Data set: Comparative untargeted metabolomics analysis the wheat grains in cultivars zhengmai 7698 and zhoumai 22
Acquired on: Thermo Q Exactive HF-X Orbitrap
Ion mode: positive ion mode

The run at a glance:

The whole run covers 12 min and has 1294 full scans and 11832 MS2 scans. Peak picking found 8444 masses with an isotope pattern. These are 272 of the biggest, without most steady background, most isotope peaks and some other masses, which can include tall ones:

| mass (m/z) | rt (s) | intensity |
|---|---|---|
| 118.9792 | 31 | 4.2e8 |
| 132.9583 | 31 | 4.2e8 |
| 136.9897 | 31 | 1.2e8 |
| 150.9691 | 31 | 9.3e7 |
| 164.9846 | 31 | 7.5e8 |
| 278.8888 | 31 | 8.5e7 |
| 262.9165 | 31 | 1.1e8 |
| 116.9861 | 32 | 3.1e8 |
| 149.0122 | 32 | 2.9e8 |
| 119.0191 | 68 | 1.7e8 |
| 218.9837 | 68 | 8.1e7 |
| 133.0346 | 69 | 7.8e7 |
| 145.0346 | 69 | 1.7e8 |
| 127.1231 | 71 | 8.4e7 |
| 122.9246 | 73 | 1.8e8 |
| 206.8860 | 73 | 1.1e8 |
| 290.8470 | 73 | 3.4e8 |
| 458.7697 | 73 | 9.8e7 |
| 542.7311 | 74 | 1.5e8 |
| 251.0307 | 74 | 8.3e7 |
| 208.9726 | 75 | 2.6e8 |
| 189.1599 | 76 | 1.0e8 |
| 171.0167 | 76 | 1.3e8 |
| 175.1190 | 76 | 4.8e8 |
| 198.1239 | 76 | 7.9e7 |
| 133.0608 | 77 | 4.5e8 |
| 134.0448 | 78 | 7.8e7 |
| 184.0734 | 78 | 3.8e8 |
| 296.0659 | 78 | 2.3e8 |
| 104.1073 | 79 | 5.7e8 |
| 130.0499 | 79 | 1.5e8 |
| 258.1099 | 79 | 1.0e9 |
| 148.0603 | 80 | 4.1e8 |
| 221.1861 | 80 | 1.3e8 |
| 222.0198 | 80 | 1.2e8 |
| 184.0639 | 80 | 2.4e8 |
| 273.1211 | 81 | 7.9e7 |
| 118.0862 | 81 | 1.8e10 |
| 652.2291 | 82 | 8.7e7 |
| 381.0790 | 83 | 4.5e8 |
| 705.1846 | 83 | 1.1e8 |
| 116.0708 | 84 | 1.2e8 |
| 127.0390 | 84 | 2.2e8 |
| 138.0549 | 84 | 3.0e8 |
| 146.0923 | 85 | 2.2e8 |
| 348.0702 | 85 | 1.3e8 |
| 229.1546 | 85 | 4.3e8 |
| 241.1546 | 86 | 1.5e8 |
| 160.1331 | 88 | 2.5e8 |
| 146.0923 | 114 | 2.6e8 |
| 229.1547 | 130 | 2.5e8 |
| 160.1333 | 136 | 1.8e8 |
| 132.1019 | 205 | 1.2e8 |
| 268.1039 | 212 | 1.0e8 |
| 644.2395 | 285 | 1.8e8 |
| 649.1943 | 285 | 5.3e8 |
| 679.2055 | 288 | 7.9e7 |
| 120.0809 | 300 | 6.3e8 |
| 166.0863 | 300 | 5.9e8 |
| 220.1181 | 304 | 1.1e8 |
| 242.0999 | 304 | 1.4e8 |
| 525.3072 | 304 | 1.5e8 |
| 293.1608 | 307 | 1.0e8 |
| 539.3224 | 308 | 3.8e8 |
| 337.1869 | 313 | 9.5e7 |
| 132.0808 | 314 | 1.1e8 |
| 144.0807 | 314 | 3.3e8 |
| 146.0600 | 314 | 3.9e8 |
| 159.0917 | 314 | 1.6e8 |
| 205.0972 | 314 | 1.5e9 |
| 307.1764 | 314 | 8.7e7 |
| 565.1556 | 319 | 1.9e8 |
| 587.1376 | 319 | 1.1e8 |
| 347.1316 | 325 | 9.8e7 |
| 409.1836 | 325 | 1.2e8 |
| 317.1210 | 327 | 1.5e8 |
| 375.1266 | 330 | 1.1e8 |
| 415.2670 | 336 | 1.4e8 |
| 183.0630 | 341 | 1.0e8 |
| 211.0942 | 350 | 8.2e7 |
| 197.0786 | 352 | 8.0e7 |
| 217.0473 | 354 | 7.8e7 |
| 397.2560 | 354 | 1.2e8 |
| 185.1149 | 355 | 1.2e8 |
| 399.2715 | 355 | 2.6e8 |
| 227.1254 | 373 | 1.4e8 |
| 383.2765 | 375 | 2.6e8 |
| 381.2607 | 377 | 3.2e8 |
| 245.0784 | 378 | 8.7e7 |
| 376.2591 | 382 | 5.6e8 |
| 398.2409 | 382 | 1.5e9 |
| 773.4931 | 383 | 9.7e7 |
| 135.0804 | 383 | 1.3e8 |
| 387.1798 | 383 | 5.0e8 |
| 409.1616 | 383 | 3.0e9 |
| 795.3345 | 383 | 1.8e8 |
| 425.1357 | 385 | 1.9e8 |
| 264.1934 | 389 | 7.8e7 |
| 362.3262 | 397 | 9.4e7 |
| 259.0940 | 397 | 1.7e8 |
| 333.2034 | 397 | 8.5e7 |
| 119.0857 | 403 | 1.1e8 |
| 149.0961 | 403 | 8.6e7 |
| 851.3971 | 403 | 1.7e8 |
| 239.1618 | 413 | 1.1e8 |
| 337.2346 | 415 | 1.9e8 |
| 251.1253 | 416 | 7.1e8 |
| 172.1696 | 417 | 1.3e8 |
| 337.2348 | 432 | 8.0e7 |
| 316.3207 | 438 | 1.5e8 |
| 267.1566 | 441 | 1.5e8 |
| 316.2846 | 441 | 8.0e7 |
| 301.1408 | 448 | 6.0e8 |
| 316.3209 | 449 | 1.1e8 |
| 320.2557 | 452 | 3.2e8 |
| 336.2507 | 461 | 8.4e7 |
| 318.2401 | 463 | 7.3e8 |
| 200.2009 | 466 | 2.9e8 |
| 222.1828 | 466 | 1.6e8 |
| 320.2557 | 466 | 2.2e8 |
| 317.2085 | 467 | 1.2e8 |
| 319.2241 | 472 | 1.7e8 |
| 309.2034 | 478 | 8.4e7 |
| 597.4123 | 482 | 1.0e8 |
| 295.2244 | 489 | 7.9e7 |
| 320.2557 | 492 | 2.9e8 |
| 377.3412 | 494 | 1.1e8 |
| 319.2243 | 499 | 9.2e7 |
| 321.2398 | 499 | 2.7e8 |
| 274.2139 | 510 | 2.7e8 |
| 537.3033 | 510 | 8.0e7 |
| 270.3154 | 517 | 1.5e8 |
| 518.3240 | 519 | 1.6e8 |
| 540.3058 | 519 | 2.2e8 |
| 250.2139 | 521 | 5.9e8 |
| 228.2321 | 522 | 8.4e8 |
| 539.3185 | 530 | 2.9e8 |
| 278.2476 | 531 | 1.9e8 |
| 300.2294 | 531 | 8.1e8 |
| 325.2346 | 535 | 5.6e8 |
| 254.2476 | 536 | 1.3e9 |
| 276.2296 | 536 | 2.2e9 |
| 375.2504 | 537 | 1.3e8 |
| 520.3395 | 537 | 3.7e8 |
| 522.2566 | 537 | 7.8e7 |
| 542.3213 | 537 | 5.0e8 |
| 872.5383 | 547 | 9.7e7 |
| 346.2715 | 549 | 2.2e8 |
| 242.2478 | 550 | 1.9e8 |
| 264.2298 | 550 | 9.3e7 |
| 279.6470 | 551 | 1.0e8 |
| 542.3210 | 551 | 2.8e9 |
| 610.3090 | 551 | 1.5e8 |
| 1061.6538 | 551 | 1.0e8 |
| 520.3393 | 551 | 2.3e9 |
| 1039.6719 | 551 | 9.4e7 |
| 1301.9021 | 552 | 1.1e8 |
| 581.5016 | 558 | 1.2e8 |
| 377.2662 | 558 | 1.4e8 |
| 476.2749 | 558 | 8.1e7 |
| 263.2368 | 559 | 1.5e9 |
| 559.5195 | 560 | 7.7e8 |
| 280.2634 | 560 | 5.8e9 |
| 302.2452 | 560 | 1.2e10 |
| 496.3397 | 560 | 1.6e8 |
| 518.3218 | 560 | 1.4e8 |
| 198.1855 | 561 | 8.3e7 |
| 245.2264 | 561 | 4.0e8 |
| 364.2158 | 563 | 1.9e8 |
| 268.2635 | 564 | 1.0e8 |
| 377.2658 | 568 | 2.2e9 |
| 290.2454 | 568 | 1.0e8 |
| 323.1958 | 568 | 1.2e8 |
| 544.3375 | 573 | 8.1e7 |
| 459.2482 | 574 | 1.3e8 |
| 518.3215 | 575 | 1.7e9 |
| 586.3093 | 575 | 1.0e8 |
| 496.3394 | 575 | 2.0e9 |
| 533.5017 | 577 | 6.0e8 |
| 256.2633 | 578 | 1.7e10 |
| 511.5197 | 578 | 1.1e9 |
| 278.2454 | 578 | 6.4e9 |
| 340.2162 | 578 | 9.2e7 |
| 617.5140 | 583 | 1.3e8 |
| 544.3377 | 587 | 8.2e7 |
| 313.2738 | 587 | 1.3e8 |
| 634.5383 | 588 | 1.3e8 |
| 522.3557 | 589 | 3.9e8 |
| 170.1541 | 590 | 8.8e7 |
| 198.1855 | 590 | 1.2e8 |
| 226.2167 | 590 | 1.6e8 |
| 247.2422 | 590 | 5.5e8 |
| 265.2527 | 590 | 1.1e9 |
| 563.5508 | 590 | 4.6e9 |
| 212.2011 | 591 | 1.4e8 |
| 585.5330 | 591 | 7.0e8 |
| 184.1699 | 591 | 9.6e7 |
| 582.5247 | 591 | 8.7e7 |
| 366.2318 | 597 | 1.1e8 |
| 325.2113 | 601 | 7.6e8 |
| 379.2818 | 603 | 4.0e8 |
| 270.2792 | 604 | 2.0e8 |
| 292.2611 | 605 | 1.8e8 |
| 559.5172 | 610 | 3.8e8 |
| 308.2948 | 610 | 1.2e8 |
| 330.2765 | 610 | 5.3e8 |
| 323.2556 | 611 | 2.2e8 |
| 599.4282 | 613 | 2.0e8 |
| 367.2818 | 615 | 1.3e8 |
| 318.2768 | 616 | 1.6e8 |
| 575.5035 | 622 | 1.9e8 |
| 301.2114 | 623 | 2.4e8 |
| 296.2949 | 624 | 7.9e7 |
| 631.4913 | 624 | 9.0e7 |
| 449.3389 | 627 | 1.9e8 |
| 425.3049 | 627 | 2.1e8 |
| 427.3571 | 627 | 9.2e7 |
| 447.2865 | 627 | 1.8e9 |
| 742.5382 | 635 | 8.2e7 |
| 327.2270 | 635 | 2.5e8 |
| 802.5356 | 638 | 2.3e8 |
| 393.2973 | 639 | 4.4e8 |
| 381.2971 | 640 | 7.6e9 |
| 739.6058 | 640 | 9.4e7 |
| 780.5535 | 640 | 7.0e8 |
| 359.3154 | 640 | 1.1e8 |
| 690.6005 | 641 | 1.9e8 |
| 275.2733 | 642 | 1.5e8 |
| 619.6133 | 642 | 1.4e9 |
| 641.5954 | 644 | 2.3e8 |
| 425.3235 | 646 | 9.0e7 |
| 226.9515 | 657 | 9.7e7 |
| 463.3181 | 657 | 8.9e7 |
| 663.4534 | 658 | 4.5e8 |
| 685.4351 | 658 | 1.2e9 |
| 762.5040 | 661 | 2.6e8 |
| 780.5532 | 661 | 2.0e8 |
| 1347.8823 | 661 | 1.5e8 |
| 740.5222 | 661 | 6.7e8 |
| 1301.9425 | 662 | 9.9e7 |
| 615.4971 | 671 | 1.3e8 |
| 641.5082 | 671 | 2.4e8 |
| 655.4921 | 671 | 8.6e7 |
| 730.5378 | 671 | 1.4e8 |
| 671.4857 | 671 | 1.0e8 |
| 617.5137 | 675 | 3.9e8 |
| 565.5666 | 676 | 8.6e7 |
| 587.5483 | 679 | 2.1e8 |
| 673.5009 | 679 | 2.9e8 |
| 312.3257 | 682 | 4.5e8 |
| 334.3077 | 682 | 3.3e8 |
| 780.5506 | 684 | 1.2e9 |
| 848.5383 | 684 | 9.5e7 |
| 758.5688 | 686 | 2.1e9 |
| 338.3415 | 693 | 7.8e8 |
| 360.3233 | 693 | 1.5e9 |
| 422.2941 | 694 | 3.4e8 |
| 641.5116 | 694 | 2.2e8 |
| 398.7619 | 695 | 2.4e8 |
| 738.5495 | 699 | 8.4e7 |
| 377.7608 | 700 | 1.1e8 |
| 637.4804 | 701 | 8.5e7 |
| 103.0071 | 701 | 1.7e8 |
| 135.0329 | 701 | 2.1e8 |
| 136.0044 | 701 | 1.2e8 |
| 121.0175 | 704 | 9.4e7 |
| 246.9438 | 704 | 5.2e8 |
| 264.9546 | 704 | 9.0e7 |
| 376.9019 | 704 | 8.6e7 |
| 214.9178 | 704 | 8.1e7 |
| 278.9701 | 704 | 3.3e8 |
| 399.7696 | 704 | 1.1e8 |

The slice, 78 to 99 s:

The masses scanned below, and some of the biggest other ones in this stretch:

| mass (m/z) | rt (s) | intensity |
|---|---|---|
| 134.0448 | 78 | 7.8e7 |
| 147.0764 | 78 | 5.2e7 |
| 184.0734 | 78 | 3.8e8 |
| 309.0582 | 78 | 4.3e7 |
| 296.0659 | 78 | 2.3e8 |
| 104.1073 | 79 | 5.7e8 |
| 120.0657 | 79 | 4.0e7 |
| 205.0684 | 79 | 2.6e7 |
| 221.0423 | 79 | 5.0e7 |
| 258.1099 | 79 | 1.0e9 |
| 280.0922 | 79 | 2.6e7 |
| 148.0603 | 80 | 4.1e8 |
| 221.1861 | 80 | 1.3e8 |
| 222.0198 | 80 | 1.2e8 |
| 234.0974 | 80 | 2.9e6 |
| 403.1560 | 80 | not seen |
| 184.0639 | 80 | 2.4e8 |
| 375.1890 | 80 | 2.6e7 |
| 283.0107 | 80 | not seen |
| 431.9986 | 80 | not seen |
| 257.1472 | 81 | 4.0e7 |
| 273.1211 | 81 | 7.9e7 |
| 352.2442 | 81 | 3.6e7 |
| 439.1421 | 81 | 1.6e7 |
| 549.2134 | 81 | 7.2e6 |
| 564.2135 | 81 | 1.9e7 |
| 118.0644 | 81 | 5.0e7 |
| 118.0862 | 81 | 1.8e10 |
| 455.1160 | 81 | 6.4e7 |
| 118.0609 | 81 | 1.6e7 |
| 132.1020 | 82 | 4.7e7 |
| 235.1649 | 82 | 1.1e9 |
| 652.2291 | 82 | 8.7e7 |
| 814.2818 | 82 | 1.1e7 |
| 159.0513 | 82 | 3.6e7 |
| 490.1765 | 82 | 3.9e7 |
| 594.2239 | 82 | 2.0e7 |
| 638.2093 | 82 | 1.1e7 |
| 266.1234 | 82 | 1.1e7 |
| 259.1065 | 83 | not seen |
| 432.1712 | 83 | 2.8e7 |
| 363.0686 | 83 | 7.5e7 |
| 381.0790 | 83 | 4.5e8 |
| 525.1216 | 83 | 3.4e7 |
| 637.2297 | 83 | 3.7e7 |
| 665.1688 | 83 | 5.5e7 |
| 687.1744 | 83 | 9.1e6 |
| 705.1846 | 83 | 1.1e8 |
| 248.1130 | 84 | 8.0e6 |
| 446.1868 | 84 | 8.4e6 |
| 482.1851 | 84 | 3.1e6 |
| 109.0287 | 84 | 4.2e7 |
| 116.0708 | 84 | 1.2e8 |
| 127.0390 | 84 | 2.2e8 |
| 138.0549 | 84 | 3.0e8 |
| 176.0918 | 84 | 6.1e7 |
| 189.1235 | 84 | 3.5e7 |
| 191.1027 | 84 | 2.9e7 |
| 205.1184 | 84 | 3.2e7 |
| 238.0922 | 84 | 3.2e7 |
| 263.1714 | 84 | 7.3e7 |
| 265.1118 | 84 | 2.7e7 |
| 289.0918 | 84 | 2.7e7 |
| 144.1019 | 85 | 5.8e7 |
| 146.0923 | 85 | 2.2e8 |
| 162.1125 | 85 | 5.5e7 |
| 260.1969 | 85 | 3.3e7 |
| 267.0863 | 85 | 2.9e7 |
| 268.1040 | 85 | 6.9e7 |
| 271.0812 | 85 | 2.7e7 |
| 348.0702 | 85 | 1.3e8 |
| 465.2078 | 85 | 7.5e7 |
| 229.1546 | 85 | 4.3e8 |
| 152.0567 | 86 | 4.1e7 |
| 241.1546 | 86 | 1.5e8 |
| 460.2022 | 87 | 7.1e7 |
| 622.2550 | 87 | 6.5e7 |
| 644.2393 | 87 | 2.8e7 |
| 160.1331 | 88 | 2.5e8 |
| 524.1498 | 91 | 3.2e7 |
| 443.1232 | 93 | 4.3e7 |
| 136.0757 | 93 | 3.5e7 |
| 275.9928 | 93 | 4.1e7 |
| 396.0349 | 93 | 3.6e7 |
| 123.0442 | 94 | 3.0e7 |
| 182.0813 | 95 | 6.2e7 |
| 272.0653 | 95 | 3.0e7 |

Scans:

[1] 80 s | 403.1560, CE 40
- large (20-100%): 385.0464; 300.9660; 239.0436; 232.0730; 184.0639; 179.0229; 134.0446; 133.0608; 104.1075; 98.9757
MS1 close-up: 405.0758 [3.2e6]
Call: By mass alone: 104.1075 C5H14NO+. Often a marker: 104.1075 (choline); isomers are possible.

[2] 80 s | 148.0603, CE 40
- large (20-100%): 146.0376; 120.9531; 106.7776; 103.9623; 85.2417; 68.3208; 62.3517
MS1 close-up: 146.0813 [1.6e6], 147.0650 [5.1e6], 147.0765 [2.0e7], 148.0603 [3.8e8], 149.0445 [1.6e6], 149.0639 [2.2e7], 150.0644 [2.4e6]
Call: Tentative composition C5H10NO4+. Some main peaks are unassigned, so the spectrum may be mixed.

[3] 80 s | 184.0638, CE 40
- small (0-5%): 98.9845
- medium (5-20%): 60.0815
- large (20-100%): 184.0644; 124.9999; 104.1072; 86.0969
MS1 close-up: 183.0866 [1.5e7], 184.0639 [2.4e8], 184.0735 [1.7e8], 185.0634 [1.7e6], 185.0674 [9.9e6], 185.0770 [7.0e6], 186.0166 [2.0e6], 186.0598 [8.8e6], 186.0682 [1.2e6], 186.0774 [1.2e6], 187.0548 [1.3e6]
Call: Composition C5H14NO4S+; not identified further. (p = 0.98). Likely class: Organic sulfuric acids and derivatives.
Peaks: 184.0644 C5H14NO4S+ (precursor); 104.1072 C5H14NO+; 86.0969 C5H12N+; 60.0815 C3H10N+

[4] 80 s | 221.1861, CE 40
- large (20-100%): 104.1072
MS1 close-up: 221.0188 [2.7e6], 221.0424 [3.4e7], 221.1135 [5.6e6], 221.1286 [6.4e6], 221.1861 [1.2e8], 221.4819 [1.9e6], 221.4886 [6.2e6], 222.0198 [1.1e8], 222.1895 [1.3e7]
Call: Candidate ion formulas, none certain: C10H25N2O3+, score 0.89. By mass alone: 104.1072 C5H14NO+. Often a marker: 104.1072 (choline); isomers are possible.

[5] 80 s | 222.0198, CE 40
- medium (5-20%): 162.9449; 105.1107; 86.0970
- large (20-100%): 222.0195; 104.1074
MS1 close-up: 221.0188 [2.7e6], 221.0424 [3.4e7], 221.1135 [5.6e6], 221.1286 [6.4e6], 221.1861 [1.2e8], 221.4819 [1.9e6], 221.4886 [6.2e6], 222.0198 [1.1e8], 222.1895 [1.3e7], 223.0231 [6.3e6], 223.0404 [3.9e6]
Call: Composition C5H13KNO4S+; not identified further. Another ion of the same compound would help confirm this.

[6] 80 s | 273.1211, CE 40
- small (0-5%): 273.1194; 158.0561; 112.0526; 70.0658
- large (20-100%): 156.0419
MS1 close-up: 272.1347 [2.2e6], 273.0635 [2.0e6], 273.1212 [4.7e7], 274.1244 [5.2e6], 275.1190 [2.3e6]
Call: Composition C10H22KN2O4+; not identified further. Another ion of the same compound would help confirm this. (p = 0.95).
Peaks: 273.1194 C10H22KN2O4+ (precursor); 156.0419 C5H11KNO2+

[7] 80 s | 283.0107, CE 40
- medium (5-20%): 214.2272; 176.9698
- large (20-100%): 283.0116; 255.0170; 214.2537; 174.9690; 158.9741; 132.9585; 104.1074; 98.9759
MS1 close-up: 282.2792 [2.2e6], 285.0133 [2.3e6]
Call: Mass differences fit CO to 255.0170.

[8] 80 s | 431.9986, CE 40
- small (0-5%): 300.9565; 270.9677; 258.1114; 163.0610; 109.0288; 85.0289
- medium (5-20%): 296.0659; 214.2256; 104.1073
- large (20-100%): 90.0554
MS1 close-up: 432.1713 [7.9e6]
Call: By mass alone: 104.1073 C5H14NO+, 90.0554 C3H8NO2+.

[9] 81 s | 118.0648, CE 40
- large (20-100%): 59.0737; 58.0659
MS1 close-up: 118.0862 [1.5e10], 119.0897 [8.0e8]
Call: Composition C8H8N+; not identified further. The spectrum may be mixed.

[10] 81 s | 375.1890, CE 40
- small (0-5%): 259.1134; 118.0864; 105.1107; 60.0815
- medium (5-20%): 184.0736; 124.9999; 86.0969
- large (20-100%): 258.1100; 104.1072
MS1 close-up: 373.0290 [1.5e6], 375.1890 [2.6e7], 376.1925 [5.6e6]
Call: By mass alone: 104.1072 C5H14NO+, 86.0969 C5H12N+. Often a marker: 104.1072 (choline); isomers are possible.

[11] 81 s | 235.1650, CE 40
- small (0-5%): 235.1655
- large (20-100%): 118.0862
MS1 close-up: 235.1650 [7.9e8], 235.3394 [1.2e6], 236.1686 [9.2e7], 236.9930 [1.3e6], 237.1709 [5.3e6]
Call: Comes out with scan 6, and the two masses fit one molecule, C10H22N2O4, as [M+K]+ there and [M+H]+ here. That would make the ion C10H23N2O4+.
Peaks: 235.1655 C10H23N2O4+ (precursor); 118.0862 C5H12NO2+

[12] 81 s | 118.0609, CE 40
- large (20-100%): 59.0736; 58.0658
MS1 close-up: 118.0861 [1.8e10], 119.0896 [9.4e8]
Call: Ion C3H8N3O2+, likely [M+H]+ of C3H7N3O2; structure open. The spectrum may be mixed.

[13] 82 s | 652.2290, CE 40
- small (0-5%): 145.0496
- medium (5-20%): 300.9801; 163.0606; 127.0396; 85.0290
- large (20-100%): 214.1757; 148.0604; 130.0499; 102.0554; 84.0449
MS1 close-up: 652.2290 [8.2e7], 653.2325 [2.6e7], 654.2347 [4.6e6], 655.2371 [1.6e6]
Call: By mass alone: 130.0499 C5H8NO3+, 127.0396 C6H7O3+, 102.0554 C4H8NO2+, 85.0290 C4H5O2+, 84.0449 C4H6NO+. Often a marker: 84.0449 (glutamate or glutamine fragment); isomers are possible.

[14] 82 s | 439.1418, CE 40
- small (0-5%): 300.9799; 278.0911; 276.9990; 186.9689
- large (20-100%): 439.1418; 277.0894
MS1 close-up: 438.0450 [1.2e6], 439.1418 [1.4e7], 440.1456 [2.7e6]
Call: Ion C15H28NaO13+, likely [M+Na]+ of C15H28O13; structure open. (p = 0.96). Likely class: Glycerolipids.
Peaks: 439.1418 C15H28NaO13+ (precursor); 277.0894 C9H18NaO8+

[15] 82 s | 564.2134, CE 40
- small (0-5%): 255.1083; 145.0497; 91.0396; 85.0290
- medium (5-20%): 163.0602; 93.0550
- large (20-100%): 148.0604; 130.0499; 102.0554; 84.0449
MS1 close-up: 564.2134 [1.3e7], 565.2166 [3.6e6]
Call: Candidate ion formulas, none certain: C33H30N3O6+, score 0.13. By mass alone: 130.0499 C5H8NO3+, 102.0554 C4H8NO2+, 93.0550 C3H9O3+, 84.0449 C4H6NO+. Often a marker: 84.0449 (glutamate or glutamine fragment); isomers are possible.

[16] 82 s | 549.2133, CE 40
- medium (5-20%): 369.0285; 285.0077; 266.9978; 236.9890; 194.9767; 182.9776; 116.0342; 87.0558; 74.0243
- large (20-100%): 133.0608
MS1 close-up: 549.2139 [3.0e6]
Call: By mass alone: 116.0342 C4H6NO3+, 87.0558 C3H7N2O+, 74.0243 C2H4NO2+.

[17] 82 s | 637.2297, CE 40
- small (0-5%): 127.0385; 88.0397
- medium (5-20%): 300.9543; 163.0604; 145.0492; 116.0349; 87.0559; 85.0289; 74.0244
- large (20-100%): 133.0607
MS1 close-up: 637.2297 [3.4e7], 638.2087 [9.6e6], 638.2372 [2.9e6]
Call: By mass alone: 116.0349 C4H6NO3+, 87.0559 C3H7N2O+, 85.0289 C4H5O2+, 74.0244 C2H4NO2+.

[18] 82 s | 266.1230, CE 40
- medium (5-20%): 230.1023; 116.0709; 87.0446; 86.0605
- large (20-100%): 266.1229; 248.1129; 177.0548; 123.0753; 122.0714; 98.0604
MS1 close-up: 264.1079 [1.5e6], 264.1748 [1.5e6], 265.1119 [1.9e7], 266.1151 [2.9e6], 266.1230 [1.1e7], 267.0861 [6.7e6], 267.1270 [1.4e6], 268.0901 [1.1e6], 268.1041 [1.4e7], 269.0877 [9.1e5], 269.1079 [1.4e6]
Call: Tentatively 1-[(3-carboxypropyl)amino]-1-deoxy-fructofuranose, O=C(O)CCCNCC1(O)OC(CO)C(O)C1O or a related isomer (C10H19NO7, [M+H]+). (p = 0.51). Likely class: Carboxylic acids and derivatives.
Peaks: 266.1229 C10H20NO7+ (precursor); 248.1129 C10H18NO6+; 230.1023 C10H16NO5+; 177.0548 C10H9O3+; 116.0709 C5H10NO2+; 98.0604 C5H8NO+; 87.0446 C4H7O2+; 86.0605 C4H8NO+
Possible structures for C10H19NO7 [M+H]+ (probability): 37% 1-[(3-carboxypropyl)amino]-1-deoxy-fructofuranose, O=C(O)CCCNCC1(O)OC(CO)C(O)C1O; 3% O=C(O)CCCNCC1(O)OCC(O)C(O)C1O; 60% other

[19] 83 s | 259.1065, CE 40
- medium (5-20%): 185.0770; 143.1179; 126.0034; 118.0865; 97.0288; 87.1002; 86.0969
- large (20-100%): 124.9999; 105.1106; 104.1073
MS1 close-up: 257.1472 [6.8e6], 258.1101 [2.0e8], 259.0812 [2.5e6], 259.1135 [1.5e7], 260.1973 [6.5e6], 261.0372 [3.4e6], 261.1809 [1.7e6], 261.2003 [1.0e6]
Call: Mass differences fit C2H8NO4P to 118.0865. By mass alone: 118.0865 C5H12NO2+, 104.1073 C5H14NO+, 97.0288 C5H5O2+, 86.0969 C5H12N+. Often a marker: 104.1073 (choline); isomers are possible.

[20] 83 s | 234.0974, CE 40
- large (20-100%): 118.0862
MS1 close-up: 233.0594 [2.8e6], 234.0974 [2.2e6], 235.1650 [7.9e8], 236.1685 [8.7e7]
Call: Tentative composition C9H16NO6+. (p = 0.81).
Peaks: 118.0862 C5H12NO2+

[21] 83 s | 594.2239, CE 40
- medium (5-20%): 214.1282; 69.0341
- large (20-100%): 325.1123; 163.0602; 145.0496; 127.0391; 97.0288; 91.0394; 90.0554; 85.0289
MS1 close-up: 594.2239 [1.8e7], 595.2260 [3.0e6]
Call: Composition C21H40NO18+; not identified further. (p = 0.93).
Peaks: 163.0602 C6H11O5+; 145.0496 C6H9O4+; 127.0391 C6H7O3+; 97.0288 C5H5O2+; 91.0394 C3H7O3+; 85.0289 C4H5O2+; 69.0341 C4H5O+

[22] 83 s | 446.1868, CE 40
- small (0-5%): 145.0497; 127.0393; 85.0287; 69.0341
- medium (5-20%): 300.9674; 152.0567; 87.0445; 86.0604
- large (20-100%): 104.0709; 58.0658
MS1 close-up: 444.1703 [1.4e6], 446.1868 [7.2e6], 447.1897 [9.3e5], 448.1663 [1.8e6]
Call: Candidate ion formulas, none certain: C16H32NO13+, score 0.88. If C16H32NO13+: assigned product ions: 152.0567 C4H10NO5+, 87.0445 C4H7O2+.

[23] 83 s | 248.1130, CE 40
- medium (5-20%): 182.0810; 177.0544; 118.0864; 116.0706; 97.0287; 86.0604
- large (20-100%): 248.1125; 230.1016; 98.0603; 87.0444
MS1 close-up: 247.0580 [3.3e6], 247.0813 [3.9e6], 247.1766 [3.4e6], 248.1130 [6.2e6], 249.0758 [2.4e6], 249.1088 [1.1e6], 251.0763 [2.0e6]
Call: Comes out with scan 18, and the two masses fit one molecule, C10H19NO7, as [M+H]+ there and [M+H-H2O]+ here. That would make the ion C10H18NO6+.
Peaks: 248.1125 C10H18NO6+ (precursor); 182.0810 C9H12NO3+; 177.0544 C10H9O3+; 118.0864 C5H12NO2+; 116.0706 C5H10NO2+; 98.0603 C5H8NO+; 97.0287 C5H5O2+; 87.0444 C4H7O2+; 86.0604 C4H8NO+

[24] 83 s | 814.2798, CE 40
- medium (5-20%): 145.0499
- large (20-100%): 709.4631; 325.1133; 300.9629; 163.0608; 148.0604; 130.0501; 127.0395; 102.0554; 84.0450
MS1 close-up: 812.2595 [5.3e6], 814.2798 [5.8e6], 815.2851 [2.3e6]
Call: By mass alone: 163.0608 C6H11O5+, 130.0501 C5H8NO3+, 127.0395 C6H7O3+, 102.0554 C4H8NO2+, 84.0450 C4H6NO+. Often a marker: 163.0608 (hexose oxonium), 84.0450 (glutamate or glutamine fragment); isomers are possible.

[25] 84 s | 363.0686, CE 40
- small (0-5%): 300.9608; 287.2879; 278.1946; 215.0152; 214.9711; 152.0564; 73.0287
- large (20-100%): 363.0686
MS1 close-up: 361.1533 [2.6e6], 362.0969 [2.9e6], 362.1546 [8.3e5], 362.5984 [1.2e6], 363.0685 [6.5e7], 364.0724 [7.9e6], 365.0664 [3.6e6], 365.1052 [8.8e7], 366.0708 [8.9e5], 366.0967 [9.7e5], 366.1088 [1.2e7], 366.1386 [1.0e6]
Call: Tentative composition C15H16NaO9+. Another ion of the same compound would help confirm this.

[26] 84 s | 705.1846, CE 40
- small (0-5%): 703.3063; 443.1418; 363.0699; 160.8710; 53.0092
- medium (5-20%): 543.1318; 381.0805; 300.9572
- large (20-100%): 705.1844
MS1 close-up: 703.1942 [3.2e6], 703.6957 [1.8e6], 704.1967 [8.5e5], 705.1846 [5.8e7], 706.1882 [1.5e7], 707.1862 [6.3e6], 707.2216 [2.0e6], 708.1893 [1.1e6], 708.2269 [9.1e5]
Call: Composition C27H38NaO20+; not identified further. A better scan would help confirm this. (p = 0.94).
Peaks: 705.1844 C27H38NaO20+ (precursor); 543.1318 C21H28NaO15+; 443.1418 C16H27O14+; 381.0805 C15H18NaO10+; 363.0699 C15H16NaO9+

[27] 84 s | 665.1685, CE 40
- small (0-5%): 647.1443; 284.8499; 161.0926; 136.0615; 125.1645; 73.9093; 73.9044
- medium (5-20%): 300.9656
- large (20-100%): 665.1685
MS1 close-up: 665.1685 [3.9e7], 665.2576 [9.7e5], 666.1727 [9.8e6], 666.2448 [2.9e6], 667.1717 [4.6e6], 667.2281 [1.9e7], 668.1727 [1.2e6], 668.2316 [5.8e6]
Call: Composition C25H38KO18+; not identified further. Another ion of the same compound would help confirm this.

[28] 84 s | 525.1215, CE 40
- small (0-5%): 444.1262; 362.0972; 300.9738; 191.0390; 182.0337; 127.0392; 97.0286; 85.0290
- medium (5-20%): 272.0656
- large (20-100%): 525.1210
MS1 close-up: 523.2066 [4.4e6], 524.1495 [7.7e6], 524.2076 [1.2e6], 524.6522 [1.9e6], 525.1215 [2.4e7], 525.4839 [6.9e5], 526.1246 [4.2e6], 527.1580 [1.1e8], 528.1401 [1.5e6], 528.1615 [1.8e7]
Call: Composition C21H26NaO14+; not identified further. Another ion of the same compound would help confirm this. (p = 0.95).
Peaks: 525.1210 C21H26NaO14+ (precursor); 362.0972 C16H19NaO8+•; 272.0656 C13H13NaO5+•; 182.0337 C10H7NaO2+•; 127.0392 C6H7O3+; 97.0286 C5H5O2+; 85.0290 C4H5O2+

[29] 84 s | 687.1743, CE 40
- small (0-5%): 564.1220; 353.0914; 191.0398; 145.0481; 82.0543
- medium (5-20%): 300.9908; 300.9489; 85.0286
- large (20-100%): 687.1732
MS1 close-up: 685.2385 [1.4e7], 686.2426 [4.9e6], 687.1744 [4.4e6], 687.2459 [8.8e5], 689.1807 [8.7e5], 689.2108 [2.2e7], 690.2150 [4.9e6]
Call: Tentative composition C27H36NaO19+. A better scan would help confirm this.

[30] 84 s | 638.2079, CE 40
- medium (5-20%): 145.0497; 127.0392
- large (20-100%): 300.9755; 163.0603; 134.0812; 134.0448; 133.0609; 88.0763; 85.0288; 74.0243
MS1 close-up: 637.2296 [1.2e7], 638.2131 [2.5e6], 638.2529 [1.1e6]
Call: By mass alone: 134.0812 C5H12NO3+, 127.0392 C6H7O3+, 88.0763 C4H10NO+, 85.0288 C4H5O2+, 74.0243 C2H4NO2+.

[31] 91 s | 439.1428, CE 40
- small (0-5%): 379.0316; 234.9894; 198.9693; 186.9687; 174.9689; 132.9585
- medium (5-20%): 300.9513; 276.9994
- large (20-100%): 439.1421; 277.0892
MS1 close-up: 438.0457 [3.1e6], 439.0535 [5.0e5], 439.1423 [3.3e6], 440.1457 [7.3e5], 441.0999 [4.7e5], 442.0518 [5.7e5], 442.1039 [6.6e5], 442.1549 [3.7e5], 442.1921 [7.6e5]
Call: Ion C15H28NaO13+, likely [M+Na]+ of C15H28O13; structure open. (p = 0.74).
Peaks: 439.1421 C15H28NaO13+ (precursor); 277.0892 C9H18NaO8+
Possible structures for C15H28O13 [M+Na]+ (probability): 5% OCC(O)COC1OC(CO)C(OC2OC(CO)C(O)C(O)C2O)C(O)C1O; 4% OCC1OC(OCC(O)COC2OC(CO)C(O)C(O)C2O)C(O)C(O)C1O; 3% 2-(D-glucopyranosyloxy)-3-hydroxypropyl D-galactopyranoside, OCC(COC1OC(CO)C(O)C(O)C1O)OC1OC(CO)C(O)C(O)C1O; 88% other

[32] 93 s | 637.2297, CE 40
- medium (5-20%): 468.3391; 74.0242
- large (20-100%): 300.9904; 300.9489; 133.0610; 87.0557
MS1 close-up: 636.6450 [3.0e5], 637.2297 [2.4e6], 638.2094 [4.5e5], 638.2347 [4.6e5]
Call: By mass alone: 87.0557 C3H7N2O+, 74.0242 C2H4NO2+.

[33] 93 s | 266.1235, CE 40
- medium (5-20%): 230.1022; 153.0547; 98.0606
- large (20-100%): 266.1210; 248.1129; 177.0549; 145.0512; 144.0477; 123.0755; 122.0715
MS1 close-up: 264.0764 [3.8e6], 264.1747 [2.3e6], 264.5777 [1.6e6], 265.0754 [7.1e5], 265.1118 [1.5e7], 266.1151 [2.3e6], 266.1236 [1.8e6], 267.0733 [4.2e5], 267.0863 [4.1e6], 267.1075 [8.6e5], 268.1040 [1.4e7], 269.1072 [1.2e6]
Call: Ion C10H20NO7+, likely [M+H]+ of C10H19NO7; structure open. The spectrum may be mixed.

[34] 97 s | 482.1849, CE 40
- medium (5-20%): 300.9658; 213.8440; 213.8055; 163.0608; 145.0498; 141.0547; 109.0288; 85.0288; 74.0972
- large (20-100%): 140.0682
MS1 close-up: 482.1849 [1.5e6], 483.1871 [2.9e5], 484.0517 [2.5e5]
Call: Candidate ion formulas, none certain: C17H33NNaO13+, score 0.59. If right, neutral C17H33NO13, [M+Na]+. If C17H33NNaO13+: assigned ions: 163.0608 C6H11O5+, 145.0498 C6H9O4+, 141.0547 C7H9O3+, 140.0682 C5H11NNaO2+, 109.0288 C6H5O2+, 85.0288 C4H5O2+, 74.0972 C4H12N+.

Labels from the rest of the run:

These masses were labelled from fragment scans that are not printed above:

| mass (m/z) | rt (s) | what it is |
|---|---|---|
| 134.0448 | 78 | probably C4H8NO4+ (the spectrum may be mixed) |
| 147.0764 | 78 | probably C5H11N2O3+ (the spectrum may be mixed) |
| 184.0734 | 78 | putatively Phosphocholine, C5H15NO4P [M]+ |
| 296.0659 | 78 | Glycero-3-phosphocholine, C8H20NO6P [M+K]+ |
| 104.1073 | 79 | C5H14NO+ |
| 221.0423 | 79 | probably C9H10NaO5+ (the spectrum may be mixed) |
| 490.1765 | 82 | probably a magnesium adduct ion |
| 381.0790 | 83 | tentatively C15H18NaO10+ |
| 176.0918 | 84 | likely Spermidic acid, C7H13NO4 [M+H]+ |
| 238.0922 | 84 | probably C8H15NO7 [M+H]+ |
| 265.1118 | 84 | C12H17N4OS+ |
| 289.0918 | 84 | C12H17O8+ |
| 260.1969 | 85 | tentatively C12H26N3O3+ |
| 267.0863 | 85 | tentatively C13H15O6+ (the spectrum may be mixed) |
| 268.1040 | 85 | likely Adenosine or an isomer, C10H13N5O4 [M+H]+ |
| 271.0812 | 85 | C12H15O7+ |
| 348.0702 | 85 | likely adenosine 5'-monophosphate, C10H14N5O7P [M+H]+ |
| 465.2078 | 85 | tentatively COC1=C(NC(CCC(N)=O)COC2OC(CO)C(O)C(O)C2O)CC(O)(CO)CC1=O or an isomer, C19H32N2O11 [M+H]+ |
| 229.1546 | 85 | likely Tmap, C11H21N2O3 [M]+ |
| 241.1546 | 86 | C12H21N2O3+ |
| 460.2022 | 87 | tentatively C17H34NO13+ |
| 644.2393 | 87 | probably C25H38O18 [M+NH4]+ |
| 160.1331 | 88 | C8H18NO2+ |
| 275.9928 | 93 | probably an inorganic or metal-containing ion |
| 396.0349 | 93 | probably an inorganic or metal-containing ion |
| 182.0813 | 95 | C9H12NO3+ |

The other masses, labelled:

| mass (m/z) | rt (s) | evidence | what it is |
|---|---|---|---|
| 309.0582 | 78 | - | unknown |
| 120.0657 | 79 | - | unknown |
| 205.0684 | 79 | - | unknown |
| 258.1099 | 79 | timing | probably [M+H]+ of the molecule that gives 296.0659 (Glycero-3-phosphocholine) |
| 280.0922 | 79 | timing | probably [M+Na]+ of the molecule that gives 296.0659 (Glycero-3-phosphocholine) |
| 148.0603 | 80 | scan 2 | tentatively C5H10NO4+ (the spectrum may be mixed) |
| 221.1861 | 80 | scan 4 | unknown |
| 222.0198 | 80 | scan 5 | probably C5H13KNO4S+ |
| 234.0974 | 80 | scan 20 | tentatively C9H16NO6+ |
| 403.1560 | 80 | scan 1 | unknown |
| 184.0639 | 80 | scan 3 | C5H14NO4S+ |
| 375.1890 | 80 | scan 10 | unknown |
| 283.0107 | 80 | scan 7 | unknown |
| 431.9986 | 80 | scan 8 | unknown |
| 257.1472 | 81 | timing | probably [M+Na]+ of the molecule that gives 235.1649 (C10H22N2O4) |
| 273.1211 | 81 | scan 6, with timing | probably [M+K]+ of the molecule that gives 235.1649 (C10H22N2O4) |
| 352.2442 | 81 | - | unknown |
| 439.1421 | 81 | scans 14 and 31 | probably C15H28O13 [M+Na]+ |
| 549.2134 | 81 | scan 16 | unknown |
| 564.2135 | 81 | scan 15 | unknown |
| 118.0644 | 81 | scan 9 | probably C8H8N+ (the spectrum may be mixed) |
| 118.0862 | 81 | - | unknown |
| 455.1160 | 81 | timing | probably [M+K]+ of the molecule that gives 439.1421 (C15H28O13) |
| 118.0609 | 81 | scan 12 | probably C3H7N3O2 [M+H]+ (the spectrum may be mixed) |
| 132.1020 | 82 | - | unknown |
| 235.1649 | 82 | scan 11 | C10H23N2O4+, which with 257.1472 and 273.1211 fits [M+H]+ of C10H22N2O4 |
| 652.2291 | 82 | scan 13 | unknown |
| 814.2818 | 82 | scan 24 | unknown |
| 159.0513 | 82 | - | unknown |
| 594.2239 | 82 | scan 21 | C21H40NO18+ |
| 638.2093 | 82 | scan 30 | unknown |
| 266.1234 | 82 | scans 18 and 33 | tentatively 1-[(3-carboxypropyl)amino]-1-deoxy-fructofuranose or an isomer, C10H19NO7 [M+H]+ |
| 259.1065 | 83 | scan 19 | unknown |
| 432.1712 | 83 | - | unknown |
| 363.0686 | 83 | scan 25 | tentatively C15H16NaO9+ |
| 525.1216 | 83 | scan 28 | probably C21H26NaO14+ |
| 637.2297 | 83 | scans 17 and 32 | unknown |
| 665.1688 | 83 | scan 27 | probably C25H38KO18+ |
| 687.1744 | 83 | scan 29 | tentatively C27H36NaO19+ |
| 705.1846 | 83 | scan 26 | probably C27H38NaO20+ |
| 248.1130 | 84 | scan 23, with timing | probably [M+H-H2O]+ of the molecule that gives 266.1234 (C10H19NO7) |
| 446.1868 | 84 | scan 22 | unknown |
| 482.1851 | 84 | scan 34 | unknown |
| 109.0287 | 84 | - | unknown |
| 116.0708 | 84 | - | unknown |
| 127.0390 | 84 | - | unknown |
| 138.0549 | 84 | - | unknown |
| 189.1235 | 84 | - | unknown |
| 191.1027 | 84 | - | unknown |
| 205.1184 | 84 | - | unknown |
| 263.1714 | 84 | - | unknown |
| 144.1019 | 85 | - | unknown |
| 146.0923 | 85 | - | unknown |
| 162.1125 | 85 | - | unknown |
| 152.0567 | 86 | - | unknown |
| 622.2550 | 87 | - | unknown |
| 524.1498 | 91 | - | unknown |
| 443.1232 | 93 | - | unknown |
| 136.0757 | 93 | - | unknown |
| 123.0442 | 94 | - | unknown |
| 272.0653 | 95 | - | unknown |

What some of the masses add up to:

- At 78 s, 3 masses probably come from one molecule, Glycero-3-phosphocholine (C8H20NO6P): 296.0659 [M+K]+, 258.1099 [M+H]+ and 280.0922 [M+Na]+.
- At 81 s, 2 masses probably come from one molecule, C15H28O13: 439.1421 [M+Na]+ and 455.1160 [M+K]+.
- At 82 s, 3 masses probably come from one molecule, C10H22N2O4: 235.1649 [M+H]+, 257.1472 [M+Na]+ and 273.1211 [M+K]+.
- At 82 s, 2 masses probably come from one molecule, tentatively 1-[(3-carboxypropyl)amino]-1-deoxy-fructofuranose or an isomer (C10H19NO7): 266.1234 [M+H]+ and 248.1130 [M+H-H2O]+.